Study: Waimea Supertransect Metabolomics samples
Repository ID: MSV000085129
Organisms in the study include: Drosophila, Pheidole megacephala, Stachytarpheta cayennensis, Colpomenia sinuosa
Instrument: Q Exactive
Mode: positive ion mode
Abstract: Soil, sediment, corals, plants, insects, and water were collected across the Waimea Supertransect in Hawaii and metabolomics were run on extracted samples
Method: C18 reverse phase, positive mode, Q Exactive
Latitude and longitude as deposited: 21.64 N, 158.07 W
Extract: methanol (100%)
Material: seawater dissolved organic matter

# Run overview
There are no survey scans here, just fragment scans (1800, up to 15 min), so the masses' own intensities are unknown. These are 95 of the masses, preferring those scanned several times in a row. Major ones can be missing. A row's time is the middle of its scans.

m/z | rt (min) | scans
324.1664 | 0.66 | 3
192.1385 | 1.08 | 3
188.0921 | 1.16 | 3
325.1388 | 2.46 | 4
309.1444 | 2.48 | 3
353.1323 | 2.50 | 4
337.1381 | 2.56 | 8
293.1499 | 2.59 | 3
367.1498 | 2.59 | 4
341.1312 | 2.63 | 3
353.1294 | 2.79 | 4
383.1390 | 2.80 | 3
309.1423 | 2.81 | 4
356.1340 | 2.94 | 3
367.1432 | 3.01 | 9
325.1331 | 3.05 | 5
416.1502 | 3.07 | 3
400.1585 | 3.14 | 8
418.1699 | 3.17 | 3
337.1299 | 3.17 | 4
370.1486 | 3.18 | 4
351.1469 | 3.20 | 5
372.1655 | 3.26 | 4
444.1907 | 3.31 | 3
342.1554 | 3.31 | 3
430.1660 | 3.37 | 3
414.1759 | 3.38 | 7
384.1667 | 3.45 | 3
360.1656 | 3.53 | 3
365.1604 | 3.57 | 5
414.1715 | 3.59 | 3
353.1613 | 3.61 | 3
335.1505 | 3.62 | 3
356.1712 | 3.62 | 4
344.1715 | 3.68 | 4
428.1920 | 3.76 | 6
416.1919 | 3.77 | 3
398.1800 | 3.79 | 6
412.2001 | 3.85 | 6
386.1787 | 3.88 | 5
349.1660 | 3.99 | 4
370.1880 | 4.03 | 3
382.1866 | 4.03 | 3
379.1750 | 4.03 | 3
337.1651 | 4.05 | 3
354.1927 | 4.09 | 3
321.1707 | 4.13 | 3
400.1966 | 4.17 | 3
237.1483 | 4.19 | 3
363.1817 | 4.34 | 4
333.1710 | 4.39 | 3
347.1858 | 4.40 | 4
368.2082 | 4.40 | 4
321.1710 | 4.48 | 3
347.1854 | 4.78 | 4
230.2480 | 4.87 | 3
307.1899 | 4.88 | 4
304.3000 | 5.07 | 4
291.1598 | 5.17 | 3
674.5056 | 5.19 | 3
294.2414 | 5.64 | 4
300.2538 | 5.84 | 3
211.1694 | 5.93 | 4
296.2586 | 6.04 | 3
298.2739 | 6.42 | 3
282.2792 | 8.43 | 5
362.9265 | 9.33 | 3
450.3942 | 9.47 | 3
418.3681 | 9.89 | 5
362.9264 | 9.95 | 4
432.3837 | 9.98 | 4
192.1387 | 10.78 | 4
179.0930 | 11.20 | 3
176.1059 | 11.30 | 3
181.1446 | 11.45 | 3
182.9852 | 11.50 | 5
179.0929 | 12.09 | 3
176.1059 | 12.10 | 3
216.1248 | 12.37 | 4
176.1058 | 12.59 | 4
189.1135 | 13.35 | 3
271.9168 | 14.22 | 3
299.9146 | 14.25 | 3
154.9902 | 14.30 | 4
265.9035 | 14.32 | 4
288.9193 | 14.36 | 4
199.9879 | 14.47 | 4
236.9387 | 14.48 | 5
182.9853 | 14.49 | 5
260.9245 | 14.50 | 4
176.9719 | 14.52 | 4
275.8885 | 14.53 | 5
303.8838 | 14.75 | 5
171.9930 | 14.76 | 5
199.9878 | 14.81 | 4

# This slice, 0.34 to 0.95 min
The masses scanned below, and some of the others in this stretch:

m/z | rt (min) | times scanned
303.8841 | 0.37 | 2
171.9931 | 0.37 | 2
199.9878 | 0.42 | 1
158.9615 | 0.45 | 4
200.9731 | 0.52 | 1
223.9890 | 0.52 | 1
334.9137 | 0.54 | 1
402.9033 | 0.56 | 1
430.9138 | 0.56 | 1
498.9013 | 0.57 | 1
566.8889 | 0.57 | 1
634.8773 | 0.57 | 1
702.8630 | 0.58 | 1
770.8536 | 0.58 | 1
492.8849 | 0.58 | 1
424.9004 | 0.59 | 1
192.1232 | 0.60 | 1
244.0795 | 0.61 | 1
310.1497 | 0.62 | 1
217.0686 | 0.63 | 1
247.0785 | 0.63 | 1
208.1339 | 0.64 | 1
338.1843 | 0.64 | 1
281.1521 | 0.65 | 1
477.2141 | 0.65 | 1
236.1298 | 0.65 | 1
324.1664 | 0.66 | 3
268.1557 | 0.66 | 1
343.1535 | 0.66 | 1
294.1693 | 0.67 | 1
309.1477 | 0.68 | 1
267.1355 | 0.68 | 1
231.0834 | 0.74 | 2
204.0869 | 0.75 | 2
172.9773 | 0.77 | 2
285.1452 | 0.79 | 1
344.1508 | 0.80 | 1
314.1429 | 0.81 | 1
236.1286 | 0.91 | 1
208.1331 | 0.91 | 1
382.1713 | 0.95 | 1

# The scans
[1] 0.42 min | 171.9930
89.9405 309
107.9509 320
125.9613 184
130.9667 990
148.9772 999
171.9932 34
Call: Likely inorganic or metal-containing ion. Confidence 0.80.

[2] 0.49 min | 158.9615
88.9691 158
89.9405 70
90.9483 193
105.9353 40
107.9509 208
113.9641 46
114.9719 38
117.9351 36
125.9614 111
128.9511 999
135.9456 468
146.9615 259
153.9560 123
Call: Likely salt cluster ion. Confidence 0.80.

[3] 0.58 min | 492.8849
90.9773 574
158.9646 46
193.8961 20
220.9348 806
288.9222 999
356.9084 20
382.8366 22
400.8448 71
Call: Likely inorganic or metal-containing ion. Confidence 0.80.

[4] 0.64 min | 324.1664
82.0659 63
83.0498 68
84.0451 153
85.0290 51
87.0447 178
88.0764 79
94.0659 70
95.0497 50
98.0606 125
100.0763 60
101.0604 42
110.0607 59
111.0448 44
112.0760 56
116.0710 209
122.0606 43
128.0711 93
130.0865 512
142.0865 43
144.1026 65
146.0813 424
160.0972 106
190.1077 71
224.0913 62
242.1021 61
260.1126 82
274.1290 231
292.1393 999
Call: Ion C13H26NO8+, likely [M+H]+ of C13H25NO8; structure open. Confidence 0.96. Likely class: Organooxygen compounds.
Peaks: 292.1393 = C12H22NO7+ loss of CH4O; 274.1290 = C12H20NO6+; 260.1126 = C11H18NO6+; 242.1021 = C11H16NO5+; 224.0913 = C11H14NO4+; 190.1077 = C8H16NO4+ loss of C5H10O4; 160.0972 = C7H14NO3+ loss of C6H12O5; 146.0813 = C6H12NO3+ loss of C7H14O5; 144.1026 = C7H14NO2+ loss of C6H12O6; 142.0865 = C7H12NO2+ loss of C6H14O6; 130.0865 = C6H12NO2+ loss of C7H14O6; 128.0711 = C6H10NO2+ loss of C7H16O6; 122.0606 = C7H8NO+; 116.0710 = C5H10NO2+; 112.0760 = C6H10NO+; 111.0448 = C6H7O2+; 110.0607 = C6H8NO+; 101.0604 = C5H9O2+; 100.0763 = C5H10NO+; 98.0606 = C5H8NO+; 95.0497 = C6H7O+; 94.0659 = C6H8N+; 88.0764 = C4H10NO+; 87.0447 = C4H7O2+; 85.0290 = C4H5O2+; 84.0451 = C4H6NO+; 83.0498 = C5H7O+; 82.0659 = C5H8N+

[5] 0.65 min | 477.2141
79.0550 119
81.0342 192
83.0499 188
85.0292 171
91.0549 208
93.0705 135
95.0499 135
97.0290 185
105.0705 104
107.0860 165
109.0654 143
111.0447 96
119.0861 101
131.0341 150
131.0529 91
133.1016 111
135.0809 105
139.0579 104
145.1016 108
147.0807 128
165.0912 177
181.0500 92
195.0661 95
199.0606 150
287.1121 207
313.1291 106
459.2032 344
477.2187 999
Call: Precursor loses H2O to 459.2032. Formula candidates: C25H33O9+, score 0.75; C20H40NaO7P2+, score 0.11. If right, neutral C25H32O9, [M+H]+. If C25H33O9+: fragments: 459.2032 C25H31O8+, 313.1291 C15H21O7+, 287.1121 C13H19O7+, 199.0606 C9H11O5+, 195.0661 C10H11O4+, 181.0500 C9H9O4+, 165.0912 C10H13O2+, 147.0807 C10H11O+, 145.1016 C11H13+, 135.0809 C9H11O+, 133.1016 C10H13+, 131.0341 C5H7O4+, 119.0861 C9H11+, 111.0447 C6H7O2+, 109.0654 C7H9O+, 107.0860 C8H11+, 105.0705 C8H9+, 97.0290 C5H5O2+, 95.0499 C6H7O+, 93.0705 C7H9+, 91.0549 C7H7+, 85.0292 C4H5O2+, 83.0499 C5H7O+, 81.0342 C5H5O+, 79.0550 C6H7+.

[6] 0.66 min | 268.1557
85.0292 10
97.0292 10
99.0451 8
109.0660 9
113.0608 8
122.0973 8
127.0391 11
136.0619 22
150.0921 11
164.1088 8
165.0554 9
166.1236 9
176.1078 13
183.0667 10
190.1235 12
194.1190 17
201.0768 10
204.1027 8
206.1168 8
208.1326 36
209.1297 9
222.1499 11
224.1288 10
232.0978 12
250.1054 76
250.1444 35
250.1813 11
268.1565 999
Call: Precursor loses CH2O2 to 222.1499, C6H10O4 to 122.0973. Low-mass fragments fit 166.1236 C10H16NO+, 150.0921 C9H12NO+, 122.0973 C8H12N+, 113.0608 C6H9O2+, 109.0660 C7H9O+, 99.0451 C5H7O2+, 97.0292 C5H5O2+, 85.0292 C4H5O2+.

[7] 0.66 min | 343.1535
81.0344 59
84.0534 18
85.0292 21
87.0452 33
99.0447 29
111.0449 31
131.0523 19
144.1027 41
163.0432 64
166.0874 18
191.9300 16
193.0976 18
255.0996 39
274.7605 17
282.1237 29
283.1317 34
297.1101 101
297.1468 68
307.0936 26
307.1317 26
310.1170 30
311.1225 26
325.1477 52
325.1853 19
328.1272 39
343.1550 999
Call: Best ion formula, uncertain: C20H23O5+. May be an in-source fragment.

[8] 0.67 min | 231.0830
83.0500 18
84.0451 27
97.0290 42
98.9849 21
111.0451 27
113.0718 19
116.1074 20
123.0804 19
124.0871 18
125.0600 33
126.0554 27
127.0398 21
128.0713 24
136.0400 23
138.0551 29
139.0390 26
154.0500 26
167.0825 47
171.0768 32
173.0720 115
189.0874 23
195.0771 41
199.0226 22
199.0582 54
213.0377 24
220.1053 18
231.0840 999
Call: Best ion formula, uncertain: C8H16NaO6+. This spectrum alone may not be enough to confirm it.

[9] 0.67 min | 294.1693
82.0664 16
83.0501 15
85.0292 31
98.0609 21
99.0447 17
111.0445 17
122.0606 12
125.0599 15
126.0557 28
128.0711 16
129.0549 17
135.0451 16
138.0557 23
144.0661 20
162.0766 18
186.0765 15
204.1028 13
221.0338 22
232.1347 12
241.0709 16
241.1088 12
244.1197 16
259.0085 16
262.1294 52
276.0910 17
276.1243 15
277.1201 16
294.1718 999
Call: Low-mass fragments fit 144.0661 C6H10NO3+, 126.0557 C6H8NO2+, 99.0447 C5H7O2+, 98.0609 C5H8NO+, 85.0292 C4H5O2+, 83.0501 C5H7O+, 82.0664 C5H8N+.

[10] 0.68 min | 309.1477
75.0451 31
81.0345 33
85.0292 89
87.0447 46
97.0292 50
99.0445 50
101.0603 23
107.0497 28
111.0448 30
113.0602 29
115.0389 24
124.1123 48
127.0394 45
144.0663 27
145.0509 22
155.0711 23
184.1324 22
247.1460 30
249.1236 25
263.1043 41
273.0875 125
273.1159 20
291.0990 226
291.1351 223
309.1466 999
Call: Low-mass fragments fit 155.0711 C8H11O3+, 144.0663 C6H10NO3+, 124.1123 C8H14N+, 115.0389 C5H7O3+, 111.0448 C6H7O2+, 101.0603 C5H9O2+, 97.0292 C5H5O2+, 87.0447 C4H7O2+, 85.0292 C4H5O2+, 81.0345 C5H5O+, 75.0451 C3H7O2+.

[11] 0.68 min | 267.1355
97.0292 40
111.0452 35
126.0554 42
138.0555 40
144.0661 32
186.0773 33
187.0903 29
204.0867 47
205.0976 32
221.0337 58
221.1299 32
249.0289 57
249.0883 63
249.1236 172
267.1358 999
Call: Ion C13H19N2O4+, likely [M+H]+ of C13H18N2O4; structure open. A better scan would help confirm this. Confidence 0.73.
Structure candidates for C13H18N2O4 [M+H]+, most likely first: COc1cc(OC)nc(C2CCCCC2C(=O)O)n1, p=0.07; Jenamidine C, CCC=C(CO)C1=CC(=O)N2CCCC(=O)C2(O)N1, p=0.03; none of these, p=0.90
Peaks: 267.1358 = precursor; 249.1236 = C13H17N2O3+ loss of H2O; 221.1299 = C12H17N2O2+ loss of CH2O2; 205.0976 = C11H13N2O2+ loss of C2H6O2; 186.0773 = C8H12NO4+ loss of C5H7N; 144.0661 = C6H10NO3+ loss of C7H9NO; 138.0555 = C7H8NO2+ loss of C6H11NO2; 126.0554 = C6H8NO2+ loss of C7H11NO2; 111.0452 = C6H7O2+ loss of C7H12N2O2; 97.0292 = C5H5O2+ loss of C8H14N2O2

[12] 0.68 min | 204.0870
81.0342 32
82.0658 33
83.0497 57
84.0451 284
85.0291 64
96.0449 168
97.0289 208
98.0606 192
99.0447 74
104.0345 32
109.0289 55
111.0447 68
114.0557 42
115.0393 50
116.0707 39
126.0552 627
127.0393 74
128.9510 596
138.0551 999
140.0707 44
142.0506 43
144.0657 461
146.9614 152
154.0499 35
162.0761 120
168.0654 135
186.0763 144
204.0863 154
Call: Ion formula C8H14NO5+; adduct and structure open. Confidence 1.00.
Peaks: 204.0863 = precursor; 186.0763 = C8H12NO4+ loss of H2O; 168.0654 = C8H10NO3+ loss of 2 H2O; 162.0761 = C6H12NO4+ loss of C2H2O; 144.0657 = C6H10NO3+ loss of C2H4O2; 142.0506 = C6H8NO3+ loss of C2H6O2; 140.0707 = C7H10NO2+ loss of CH2O2 + H2O; 138.0551 = C7H8NO2+; 127.0393 = C6H7O3+ loss of C2H7NO2; 126.0552 = C6H8NO2+ loss of C2H6O3; 115.0393 = C5H7O3+ loss of C3H7NO2; 114.0557 = C5H8NO2+ loss of C3H6O3; 111.0447 = C6H7O2+ loss of C2H7NO3; 109.0289 = C6H5O2+; 99.0447 = C5H7O2+ loss of C3H7NO3; 98.0606 = C5H8NO+ loss of C3H6O4; 97.0289 = C5H5O2+ loss of C3H9NO3; 96.0449 = C5H6NO+ loss of C3H8O4; 85.0291 = C4H5O2+ loss of C4H9NO3; 84.0451 = C4H6NO+ loss of C4H8O4; 83.0497 = C5H7O+ loss of C3H7NO4

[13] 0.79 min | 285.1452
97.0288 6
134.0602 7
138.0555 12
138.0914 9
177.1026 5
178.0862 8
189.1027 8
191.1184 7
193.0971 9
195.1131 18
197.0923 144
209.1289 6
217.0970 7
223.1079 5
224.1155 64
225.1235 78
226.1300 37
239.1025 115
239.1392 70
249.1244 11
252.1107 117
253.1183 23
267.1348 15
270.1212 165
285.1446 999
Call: [M+H]+ of C13H20N2O5, probably Palythene, CC=CNC1=C(OC)C(=NCC(=O)O)CC(O)(CO)C1. Confidence 0.76. Likely class: Carboxylic acids and derivatives.
Structure candidates for C13H20N2O5 [M+H]+, most likely first: Palythene, CC=CNC1=C(OC)C(=NCC(=O)O)CC(O)(CO)C1, p=0.76; none of these, p=0.24
Peaks: 285.1446 = precursor; 270.1212 = C12H18N2O5+•; 267.1348 = C13H19N2O4+ loss of H2O; 253.1183 = C12H17N2O4+ loss of CH4O; 252.1107 = C12H16N2O4+•; 249.1244 = C13H17N2O3+ loss of 2 H2O; 239.1392 = C12H19N2O3+ loss of CH2O2; 239.1025 = C11H15N2O4+ loss of C2H6O; 225.1235 = C11H17N2O3+ (*N=C1CC(O)(CO)CC(NC=CC)=C1OC); 224.1155 = C11H16N2O3+•; 217.0970 = C12H13N2O2+; 197.0923 = C9H13N2O3+ loss of C4H8O2; 195.1131 = C10H15N2O2+ loss of C3H6O3; 193.0971 = C10H13N2O2+ loss of C3H8O3; 189.1027 = C11H13N2O+; 178.0862 = C10H12NO2+ loss of C3H9NO3; 138.0914 = C8H12NO+ loss of C5H9NO4; 138.0555 = C7H8NO2+ loss of C6H13NO3; 134.0602 = C8H8NO+ loss of C5H13NO4

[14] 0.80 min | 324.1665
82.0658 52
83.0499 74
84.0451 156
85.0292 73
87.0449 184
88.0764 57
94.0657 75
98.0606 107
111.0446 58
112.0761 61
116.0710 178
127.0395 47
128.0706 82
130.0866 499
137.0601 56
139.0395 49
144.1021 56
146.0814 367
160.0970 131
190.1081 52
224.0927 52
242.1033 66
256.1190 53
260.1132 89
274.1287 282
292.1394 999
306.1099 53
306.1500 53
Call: Ion C13H26NO8+, likely [M+H]+ of C13H25NO8; structure open. Confidence 0.97. Likely class: Organooxygen compounds.
Peaks: 292.1394 = C12H22NO7+ loss of CH4O; 274.1287 = C12H20NO6+; 260.1132 = C11H18NO6+; 256.1190 = C12H18NO5+; 242.1033 = C11H16NO5+; 224.0927 = C11H14NO4+; 190.1081 = C8H16NO4+ loss of C5H10O4; 160.0970 = C7H14NO3+ loss of C6H12O5; 146.0814 = C6H12NO3+ loss of C7H14O5; 144.1021 = C7H14NO2+ loss of C6H12O6; 139.0395 = C7H7O3+; 137.0601 = C8H9O2+; 130.0866 = C6H12NO2+ loss of C7H14O6; 128.0706 = C6H10NO2+ loss of C7H16O6; 127.0395 = C6H7O3+; 116.0710 = C5H10NO2+; 112.0761 = C6H10NO+; 111.0446 = C6H7O2+; 98.0606 = C5H8NO+; 94.0657 = C6H8N+; 88.0764 = C4H10NO+; 87.0449 = C4H7O2+; 85.0292 = C4H5O2+; 84.0451 = C4H6NO+; 83.0499 = C5H7O+; 82.0658 = C5H8N+

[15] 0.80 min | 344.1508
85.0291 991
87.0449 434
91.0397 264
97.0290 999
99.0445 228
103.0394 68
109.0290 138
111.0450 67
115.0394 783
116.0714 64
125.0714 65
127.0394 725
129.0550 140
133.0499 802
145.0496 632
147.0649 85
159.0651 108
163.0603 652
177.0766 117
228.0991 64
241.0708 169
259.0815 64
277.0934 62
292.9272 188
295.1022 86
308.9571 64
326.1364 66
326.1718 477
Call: Best ion formula, uncertain: C19H22NO5+. A better scan would help confirm this. Confidence 0.88.
Peaks: 177.0766 = C7H13O5+ loss of C12H9N; 163.0603 = C6H11O5+ loss of C13H11N; 159.0651 = C7H11O4+ loss of C12H11NO; 147.0649 = C6H11O4+ loss of C13H11NO; 145.0496 = C6H9O4+ loss of C13H13NO; 133.0499 = C5H9O4+; 129.0550 = C6H9O3+; 127.0394 = C6H7O3+; 116.0714 = C5H10NO2+; 115.0394 = C5H7O3+; 111.0450 = C6H7O2+; 109.0290 = C6H5O2+; 103.0394 = C4H7O3+; 99.0445 = C5H7O2+; 97.0290 = C5H5O2+; 91.0397 = C3H7O3+; 87.0449 = C4H7O2+; 85.0291 = C4H5O2+

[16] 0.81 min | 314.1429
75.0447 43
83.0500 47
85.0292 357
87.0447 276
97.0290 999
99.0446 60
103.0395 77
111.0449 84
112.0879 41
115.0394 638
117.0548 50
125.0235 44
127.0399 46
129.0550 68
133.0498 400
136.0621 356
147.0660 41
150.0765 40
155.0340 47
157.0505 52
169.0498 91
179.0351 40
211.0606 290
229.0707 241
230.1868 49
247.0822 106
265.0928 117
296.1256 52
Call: Best ion formula, uncertain: C11H24NO9+. A better scan would help confirm this. Confidence 0.57.
Peaks: 265.0928 = C10H17O8+; 247.0822 = C10H15O7+; 229.0707 = C10H13O6+; 211.0606 = C10H11O5+; 169.0498 = C8H9O4+; 157.0505 = C7H9O4+; 155.0340 = C7H7O4+; 147.0660 = C6H11O4+ loss of C5H13NO5; 133.0498 = C5H9O4+ loss of C6H15NO5; 129.0550 = C6H9O3+; 127.0399 = C6H7O3+; 125.0235 = C6H5O3+; 117.0548 = C5H9O3+ loss of C6H15NO6; 115.0394 = C5H7O3+; 111.0449 = C6H7O2+; 103.0395 = C4H7O3+; 99.0446 = C5H7O2+; 97.0290 = C5H5O2+; 87.0447 = C4H7O2+; 85.0292 = C4H5O2+; 83.0500 = C5H7O+; 75.0447 = C3H7O2+

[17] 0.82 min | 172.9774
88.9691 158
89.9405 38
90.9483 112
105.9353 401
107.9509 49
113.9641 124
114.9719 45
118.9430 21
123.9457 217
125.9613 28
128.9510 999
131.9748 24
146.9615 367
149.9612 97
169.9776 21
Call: Likely inorganic or metal-containing ion. Confidence 0.80.

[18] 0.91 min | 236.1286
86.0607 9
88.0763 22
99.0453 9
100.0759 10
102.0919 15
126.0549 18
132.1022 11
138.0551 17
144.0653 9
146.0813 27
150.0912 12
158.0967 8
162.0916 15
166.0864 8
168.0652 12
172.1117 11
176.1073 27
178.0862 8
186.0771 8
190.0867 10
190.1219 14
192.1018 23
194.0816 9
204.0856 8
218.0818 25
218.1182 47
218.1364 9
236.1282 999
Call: Ion C13H18NO3+, likely [M+H]+ of C13H17NO3; structure open. Confidence 0.84.
Structure candidates for C13H17NO3 [M+H]+, most likely first: Virosine B, O=C1C=C2CC3C(O)CC2(O1)C1CCCCN31, p=0.28; O=C1C=C2C(O)CC3CC2(O1)C1CCCCN31, p=0.07; O=C1C=C2CC3CC(O)C2(O1)C1CCCCN31, p=0.04; none of these, p=0.61
Peaks: 236.1282 = precursor; 218.1182 = C13H16NO2+ loss of H2O; 194.0816 = C10H12NO3+ loss of C3H6; 192.1018 = C11H14NO2+ loss of C2H4O; 190.0867 = C11H12NO2+ loss of C2H6O; 178.0862 = C10H12NO2+ loss of C3H6O; 176.1073 = C11H14NO+ loss of C2H4O2; 172.1117 = C12H14N+ loss of CH2O2 + H2O; 168.0652 = C8H10NO3+ loss of C5H8; 166.0864 = C9H12NO2+ loss of C4H6O; 162.0916 = C10H12NO+ loss of C3H6O2; 158.0967 = C11H12N+ loss of C2H6O3; 150.0912 = C9H12NO+ loss of C4H6O2; 146.0813 = C6H12NO3+ loss of C7H6; 144.0653 = C6H10NO3+ loss of C7H8; 138.0551 = C7H8NO2+ loss of C6H10O; 132.1022 = C6H14NO2+ loss of C7H4O; 126.0549 = C6H8NO2+ loss of C7H10O; 102.0919 = C5H12NO+ loss of C8H6O2; 100.0759 = C5H10NO+ loss of C8H8O2; 99.0453 = C5H7O2+ loss of C8H11NO; 88.0763 = C4H10NO+ loss of C9H8O2; 86.0607 = C4H8NO+ loss of C9H10O2

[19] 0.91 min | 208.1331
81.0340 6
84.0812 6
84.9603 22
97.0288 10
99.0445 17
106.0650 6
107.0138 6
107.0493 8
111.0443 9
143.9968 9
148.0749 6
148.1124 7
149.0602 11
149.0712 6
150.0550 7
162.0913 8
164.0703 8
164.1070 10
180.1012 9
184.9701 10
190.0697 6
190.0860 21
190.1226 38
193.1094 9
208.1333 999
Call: Ion formula C12H18NO2+; adduct and structure open. Confidence 0.98.
Peaks: 208.1333 = precursor; 193.1094 = C11H15NO2+•; 190.1226 = C12H16NO+ loss of H2O; 164.1070 = C10H14NO+ loss of C2H4O; 164.0703 = C9H10NO2+ loss of C3H8; 162.0913 = C10H12NO+ loss of C2H6O; 150.0550 = C8H8NO2+ loss of C4H10; 149.0602 = C9H9O2+ loss of C3H9N; 148.1124 = C10H14N+ loss of C2H4O2; 111.0443 = C6H7O2+ loss of C6H11N; 107.0493 = C7H7O+ loss of C5H11NO; 106.0650 = C7H8N+ loss of C5H10O2; 99.0445 = C5H7O2+ loss of C7H11N; 97.0288 = C5H5O2+ loss of C7H13N; 84.0812 = C5H10N+ loss of C7H8O2; 81.0340 = C5H5O+ loss of C7H13NO

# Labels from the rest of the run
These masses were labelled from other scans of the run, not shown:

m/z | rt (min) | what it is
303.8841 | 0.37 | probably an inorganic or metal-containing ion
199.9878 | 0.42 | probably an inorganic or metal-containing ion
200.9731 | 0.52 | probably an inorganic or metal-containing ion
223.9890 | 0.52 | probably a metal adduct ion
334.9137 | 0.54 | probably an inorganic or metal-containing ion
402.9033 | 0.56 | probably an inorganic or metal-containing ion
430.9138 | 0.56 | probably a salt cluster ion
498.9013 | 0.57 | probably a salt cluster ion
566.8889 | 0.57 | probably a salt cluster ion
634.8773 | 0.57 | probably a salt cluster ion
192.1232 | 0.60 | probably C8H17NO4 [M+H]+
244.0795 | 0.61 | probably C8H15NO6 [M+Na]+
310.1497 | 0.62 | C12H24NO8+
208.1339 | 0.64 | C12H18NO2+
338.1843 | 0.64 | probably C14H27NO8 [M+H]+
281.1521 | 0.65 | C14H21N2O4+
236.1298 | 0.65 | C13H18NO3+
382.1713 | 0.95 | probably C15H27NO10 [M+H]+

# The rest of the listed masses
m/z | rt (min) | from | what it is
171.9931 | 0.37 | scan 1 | probably an inorganic or metal-containing ion
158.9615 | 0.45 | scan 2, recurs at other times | probably a salt cluster ion (perhaps background, or a peak's tail)
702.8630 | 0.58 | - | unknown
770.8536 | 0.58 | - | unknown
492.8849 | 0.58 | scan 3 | probably an inorganic or metal-containing ion
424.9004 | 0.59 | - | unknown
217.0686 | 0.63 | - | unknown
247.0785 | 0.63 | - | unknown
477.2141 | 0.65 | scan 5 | unknown
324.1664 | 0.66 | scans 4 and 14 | probably C13H25NO8 [M+H]+
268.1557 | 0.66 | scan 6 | unknown
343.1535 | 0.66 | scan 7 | tentatively C20H23O5+
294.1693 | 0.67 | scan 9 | unknown
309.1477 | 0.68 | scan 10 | unknown
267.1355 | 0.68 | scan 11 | probably C13H18N2O4 [M+H]+
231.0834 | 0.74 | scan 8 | tentatively C8H16NaO6+
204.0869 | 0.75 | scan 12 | C8H14NO5+
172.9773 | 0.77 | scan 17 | probably an inorganic or metal-containing ion
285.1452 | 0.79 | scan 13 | likely Palythene, C13H20N2O5 [M+H]+
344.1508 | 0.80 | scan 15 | tentatively C19H22NO5+
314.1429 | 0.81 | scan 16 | tentatively C11H24NO9+
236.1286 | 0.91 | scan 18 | probably C13H17NO3 [M+H]+
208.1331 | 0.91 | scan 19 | C12H18NO2+